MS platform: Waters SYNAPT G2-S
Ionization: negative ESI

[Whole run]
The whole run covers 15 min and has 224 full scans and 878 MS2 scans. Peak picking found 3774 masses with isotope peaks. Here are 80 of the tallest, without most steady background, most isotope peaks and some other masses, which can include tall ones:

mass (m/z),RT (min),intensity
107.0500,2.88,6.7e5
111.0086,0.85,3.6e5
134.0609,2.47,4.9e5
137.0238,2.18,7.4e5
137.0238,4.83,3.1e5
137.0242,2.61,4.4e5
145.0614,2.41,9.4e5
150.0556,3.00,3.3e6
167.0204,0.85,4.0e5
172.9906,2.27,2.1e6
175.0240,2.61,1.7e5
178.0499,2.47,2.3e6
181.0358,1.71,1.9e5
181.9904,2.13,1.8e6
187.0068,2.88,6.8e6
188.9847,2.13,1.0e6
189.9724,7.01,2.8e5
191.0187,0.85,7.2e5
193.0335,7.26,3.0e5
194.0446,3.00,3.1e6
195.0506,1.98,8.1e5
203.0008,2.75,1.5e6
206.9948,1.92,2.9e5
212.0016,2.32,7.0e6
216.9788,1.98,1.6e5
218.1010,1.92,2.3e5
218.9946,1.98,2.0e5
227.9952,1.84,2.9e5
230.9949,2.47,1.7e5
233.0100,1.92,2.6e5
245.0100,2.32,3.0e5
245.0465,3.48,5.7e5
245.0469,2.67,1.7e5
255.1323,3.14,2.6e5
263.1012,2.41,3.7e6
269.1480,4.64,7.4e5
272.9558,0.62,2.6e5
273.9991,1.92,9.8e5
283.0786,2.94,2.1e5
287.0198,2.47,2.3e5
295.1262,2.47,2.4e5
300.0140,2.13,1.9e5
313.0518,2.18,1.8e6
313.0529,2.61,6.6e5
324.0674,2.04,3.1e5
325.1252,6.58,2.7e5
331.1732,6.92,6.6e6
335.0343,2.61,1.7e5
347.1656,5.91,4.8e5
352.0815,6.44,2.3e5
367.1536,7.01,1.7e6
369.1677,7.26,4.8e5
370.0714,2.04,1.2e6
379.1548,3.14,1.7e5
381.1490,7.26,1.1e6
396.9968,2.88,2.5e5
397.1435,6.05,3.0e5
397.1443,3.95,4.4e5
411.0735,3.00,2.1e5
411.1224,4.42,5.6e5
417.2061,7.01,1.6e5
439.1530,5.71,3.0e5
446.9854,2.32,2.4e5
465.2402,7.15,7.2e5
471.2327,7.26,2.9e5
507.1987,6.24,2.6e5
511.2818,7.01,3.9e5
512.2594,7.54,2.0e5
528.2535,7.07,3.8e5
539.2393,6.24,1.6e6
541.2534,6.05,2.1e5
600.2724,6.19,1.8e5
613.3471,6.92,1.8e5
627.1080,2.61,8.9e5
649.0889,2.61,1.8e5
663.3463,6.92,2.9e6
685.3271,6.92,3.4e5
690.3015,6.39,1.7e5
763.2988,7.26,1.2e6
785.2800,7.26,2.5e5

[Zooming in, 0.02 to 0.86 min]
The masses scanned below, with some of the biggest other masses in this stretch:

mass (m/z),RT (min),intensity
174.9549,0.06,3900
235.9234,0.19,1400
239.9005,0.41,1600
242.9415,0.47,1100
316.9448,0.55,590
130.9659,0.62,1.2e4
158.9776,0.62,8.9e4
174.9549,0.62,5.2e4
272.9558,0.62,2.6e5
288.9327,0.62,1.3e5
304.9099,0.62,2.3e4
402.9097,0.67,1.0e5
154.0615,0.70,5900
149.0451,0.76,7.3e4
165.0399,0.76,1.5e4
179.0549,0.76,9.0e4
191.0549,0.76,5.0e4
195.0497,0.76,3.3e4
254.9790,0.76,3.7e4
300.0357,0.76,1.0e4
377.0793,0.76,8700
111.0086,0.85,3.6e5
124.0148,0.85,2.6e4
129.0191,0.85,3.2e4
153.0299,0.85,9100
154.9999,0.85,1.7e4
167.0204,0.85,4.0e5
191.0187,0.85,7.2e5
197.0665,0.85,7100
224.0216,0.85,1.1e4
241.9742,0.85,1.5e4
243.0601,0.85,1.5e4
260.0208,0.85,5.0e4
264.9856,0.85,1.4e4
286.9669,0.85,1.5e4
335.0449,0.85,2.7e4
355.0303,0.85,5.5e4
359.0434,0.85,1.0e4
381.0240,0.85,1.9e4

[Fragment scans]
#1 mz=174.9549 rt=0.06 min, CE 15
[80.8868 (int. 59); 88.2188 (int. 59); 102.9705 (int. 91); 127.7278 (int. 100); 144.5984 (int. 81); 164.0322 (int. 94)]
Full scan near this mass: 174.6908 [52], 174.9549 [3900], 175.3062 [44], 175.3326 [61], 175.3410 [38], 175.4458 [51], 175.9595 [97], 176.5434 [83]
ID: Likely inorganic or metal-containing ion. A better scan would help confirm this.

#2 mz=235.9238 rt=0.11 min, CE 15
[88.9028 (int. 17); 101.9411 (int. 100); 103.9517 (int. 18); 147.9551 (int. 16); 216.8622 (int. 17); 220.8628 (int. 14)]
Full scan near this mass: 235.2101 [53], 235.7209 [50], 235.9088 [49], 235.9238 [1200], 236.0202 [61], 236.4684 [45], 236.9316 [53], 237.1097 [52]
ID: Likely inorganic or metal-containing ion. A better scan would help confirm this.

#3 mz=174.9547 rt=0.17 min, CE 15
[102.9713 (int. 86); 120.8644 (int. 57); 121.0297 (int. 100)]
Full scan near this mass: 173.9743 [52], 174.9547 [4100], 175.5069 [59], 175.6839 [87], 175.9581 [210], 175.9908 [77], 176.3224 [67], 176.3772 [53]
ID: Likely inorganic or metal-containing ion. A better scan would help confirm this.

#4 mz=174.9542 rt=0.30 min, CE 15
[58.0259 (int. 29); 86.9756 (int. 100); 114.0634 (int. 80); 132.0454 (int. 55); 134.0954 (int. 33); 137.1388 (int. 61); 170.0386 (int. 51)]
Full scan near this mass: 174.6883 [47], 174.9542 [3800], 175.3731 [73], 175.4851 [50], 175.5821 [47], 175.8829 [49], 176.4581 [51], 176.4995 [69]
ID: Likely inorganic or metal-containing ion. A better scan would help confirm this.

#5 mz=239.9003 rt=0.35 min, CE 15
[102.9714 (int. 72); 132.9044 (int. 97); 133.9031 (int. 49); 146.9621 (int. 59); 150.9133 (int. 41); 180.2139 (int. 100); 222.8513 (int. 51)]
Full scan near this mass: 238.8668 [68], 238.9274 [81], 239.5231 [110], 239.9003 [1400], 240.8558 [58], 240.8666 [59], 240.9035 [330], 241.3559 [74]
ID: Likely inorganic or metal-containing ion. A better scan would help confirm this.

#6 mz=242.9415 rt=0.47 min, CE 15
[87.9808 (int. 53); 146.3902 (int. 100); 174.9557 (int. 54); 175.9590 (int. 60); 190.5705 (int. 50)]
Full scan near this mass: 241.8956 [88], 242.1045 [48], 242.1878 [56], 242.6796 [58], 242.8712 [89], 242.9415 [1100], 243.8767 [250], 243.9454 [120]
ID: Likely inorganic or metal-containing ion. A better scan would help confirm this.

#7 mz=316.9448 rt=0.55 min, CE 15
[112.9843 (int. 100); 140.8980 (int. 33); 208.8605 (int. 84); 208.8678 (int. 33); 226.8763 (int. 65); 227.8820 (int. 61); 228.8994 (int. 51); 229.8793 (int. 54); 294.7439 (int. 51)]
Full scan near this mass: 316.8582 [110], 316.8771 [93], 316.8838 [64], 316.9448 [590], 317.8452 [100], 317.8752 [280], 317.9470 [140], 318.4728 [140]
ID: Likely inorganic or metal-containing ion. A better scan would help confirm this.

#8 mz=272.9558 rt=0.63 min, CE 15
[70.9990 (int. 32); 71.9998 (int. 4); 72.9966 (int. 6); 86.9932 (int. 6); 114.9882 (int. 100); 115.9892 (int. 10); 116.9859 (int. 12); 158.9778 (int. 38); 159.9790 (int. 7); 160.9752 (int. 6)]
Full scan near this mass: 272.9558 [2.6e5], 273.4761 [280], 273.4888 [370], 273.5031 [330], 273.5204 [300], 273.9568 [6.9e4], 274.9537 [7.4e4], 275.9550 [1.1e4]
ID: Likely inorganic or metal-containing ion. A better scan would help confirm this.

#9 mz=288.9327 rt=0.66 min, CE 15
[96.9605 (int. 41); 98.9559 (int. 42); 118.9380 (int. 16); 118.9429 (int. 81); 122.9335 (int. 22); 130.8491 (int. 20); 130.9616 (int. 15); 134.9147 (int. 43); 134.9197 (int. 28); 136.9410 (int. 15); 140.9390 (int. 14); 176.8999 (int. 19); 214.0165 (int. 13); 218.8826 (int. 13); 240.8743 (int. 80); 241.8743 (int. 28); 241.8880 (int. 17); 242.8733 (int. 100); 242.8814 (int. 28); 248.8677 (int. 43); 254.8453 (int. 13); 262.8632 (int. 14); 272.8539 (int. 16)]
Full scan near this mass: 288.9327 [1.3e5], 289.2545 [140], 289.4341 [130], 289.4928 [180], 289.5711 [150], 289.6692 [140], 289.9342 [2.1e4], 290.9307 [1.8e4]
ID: Likely inorganic or metal-containing ion. A better scan would help confirm this.

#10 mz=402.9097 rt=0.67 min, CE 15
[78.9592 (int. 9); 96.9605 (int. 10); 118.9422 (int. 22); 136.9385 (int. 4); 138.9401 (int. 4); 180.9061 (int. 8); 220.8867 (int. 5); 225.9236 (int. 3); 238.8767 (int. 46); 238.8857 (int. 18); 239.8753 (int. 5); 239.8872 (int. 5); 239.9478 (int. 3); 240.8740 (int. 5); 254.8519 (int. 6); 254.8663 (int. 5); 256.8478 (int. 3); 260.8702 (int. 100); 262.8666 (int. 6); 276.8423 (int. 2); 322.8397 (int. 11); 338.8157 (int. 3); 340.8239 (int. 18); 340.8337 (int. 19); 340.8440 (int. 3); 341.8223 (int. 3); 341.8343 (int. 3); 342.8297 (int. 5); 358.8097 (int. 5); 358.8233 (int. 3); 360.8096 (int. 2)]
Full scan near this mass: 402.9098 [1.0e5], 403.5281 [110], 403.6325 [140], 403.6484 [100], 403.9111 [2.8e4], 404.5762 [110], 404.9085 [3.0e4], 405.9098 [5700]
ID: Likely inorganic or metal-containing ion. A better scan would help confirm this.

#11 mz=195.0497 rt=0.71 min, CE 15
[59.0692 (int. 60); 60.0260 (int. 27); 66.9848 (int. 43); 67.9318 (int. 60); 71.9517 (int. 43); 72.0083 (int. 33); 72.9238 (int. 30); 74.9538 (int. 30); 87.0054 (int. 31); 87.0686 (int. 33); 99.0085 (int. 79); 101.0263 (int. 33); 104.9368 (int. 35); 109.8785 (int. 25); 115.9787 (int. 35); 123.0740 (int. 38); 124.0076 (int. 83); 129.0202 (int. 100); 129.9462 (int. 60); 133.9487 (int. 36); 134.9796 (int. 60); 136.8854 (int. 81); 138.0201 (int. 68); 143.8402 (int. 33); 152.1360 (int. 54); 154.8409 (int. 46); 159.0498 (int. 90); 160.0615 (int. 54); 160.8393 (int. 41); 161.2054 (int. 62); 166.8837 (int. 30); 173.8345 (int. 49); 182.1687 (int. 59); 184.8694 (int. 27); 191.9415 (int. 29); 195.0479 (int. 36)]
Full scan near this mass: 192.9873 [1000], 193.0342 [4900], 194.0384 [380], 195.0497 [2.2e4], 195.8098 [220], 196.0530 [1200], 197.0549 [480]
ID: The ion is C6H11O7-. A better scan would help confirm this. Much of the strong signal is not assigned to this ion.

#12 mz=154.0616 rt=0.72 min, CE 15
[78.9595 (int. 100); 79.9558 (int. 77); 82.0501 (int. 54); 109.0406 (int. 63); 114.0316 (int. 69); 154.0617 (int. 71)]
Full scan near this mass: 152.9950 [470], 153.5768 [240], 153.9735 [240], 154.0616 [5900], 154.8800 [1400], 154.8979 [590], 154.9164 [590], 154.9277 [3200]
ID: The ion is C6H8N3O2-. A better scan would help confirm this.

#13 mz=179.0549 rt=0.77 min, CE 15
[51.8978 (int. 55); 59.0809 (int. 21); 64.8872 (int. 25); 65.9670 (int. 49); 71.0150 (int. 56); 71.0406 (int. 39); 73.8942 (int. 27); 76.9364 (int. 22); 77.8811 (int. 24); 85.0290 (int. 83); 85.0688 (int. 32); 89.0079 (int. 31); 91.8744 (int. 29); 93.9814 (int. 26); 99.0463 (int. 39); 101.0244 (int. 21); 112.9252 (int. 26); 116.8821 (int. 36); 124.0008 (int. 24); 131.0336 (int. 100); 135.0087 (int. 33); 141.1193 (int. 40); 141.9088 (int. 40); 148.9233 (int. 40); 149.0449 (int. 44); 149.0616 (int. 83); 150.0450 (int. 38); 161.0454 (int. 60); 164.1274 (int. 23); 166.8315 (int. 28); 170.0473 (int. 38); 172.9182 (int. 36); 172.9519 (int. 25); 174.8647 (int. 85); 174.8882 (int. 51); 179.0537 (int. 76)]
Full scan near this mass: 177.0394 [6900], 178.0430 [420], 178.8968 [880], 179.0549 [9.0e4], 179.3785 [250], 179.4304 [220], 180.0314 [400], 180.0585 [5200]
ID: Mass differences fit H2O to 161.0454, CH2O to 149.0449. No confident formula. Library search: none.

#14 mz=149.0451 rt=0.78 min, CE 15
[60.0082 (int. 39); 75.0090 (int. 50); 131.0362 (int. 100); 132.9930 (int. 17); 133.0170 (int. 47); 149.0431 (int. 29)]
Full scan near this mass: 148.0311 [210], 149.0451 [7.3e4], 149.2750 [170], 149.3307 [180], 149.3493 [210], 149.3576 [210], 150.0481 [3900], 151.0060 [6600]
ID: The ion is C5H9O5-.
Peak formulas, by exact mass: m/z 131.0362 C5H7O4- loss of H2O | m/z 75.0090 C2H3O3- loss of C3H6O2

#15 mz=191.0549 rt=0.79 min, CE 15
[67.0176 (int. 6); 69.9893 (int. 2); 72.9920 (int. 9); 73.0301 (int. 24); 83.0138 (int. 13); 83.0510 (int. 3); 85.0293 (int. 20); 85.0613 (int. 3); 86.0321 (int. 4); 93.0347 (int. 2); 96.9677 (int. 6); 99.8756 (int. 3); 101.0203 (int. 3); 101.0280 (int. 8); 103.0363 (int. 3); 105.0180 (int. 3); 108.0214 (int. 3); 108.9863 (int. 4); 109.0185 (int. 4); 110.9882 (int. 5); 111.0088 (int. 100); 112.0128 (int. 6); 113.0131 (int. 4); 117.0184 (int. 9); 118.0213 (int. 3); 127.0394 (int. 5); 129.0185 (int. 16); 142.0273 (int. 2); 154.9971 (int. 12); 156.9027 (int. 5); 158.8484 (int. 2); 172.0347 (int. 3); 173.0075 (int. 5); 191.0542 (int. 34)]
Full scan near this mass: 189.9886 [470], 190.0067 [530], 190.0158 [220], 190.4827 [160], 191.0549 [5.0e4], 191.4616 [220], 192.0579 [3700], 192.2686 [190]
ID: Ion C7H11O6-, likely [M-H]- of C7H12O6; structure open.
Ranked candidates for C7H12O6 [M-H]-: 2-(1,2-dihydroxypropyl)butanedioic acid, CC(O)C(O)C(CC(=O)O)C(=O)O, p=0.07 | Quinic acid, O=C(O)C1(O)CC(O)C(O)C(O)C1, p=0.06 | none of these, p=0.87
Peak formulas, by exact mass: m/z 191.0542 C7H11O6- (precursor) | m/z 129.0185 C5H5O4- loss of C2H6O2 | m/z 127.0394 C6H7O3- loss of CH2O2 + H2O | m/z 117.0184 C4H5O4- loss of C3H6O2 | m/z 111.0088 C5H3O3- | m/z 85.0293 C4H5O2- | m/z 83.0138 C4H3O2- | m/z 73.0301 C3H5O2- | m/z 72.9920 C2HO3- | m/z 67.0176 C4H3O-

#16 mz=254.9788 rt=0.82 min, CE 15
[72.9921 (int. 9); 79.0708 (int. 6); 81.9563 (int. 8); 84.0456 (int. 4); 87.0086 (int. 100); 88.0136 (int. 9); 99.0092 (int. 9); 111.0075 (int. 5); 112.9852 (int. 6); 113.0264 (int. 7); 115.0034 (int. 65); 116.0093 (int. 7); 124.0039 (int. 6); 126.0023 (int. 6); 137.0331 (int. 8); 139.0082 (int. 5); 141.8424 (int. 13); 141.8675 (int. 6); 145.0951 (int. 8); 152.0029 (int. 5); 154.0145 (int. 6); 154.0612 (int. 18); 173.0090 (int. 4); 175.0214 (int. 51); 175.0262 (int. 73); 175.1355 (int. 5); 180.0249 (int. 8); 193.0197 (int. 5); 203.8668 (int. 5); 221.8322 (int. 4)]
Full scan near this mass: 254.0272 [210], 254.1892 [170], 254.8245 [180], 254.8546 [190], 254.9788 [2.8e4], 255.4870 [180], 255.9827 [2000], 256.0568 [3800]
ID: Mass differences fit SO3 to 175.0214. No confident formula. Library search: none.

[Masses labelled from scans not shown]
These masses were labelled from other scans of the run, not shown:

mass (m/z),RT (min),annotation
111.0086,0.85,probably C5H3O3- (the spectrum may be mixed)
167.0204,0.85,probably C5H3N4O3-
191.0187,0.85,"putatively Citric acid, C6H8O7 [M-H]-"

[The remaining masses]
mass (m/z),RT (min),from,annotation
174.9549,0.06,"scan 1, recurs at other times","probably an inorganic or metal-containing ion (perhaps background, or a peak's tail)"
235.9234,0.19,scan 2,probably an inorganic or metal-containing ion
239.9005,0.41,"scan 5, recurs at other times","probably an inorganic or metal-containing ion (perhaps background, or a peak's tail)"
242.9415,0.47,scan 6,probably an inorganic or metal-containing ion
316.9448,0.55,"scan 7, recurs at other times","probably an inorganic or metal-containing ion (perhaps background, or a peak's tail)"
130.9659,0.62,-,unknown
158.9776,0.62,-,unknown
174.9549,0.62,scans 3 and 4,probably an inorganic or metal-containing ion
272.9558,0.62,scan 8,probably an inorganic or metal-containing ion
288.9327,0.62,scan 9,probably an inorganic or metal-containing ion
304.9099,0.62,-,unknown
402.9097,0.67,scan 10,probably an inorganic or metal-containing ion
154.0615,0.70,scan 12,probably C6H8N3O2-
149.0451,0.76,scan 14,C5H9O5-
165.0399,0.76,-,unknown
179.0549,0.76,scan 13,unknown
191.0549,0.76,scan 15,probably C7H12O6 [M-H]-
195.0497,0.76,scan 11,probably C6H11O7- (the spectrum may be mixed)
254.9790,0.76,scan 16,unknown
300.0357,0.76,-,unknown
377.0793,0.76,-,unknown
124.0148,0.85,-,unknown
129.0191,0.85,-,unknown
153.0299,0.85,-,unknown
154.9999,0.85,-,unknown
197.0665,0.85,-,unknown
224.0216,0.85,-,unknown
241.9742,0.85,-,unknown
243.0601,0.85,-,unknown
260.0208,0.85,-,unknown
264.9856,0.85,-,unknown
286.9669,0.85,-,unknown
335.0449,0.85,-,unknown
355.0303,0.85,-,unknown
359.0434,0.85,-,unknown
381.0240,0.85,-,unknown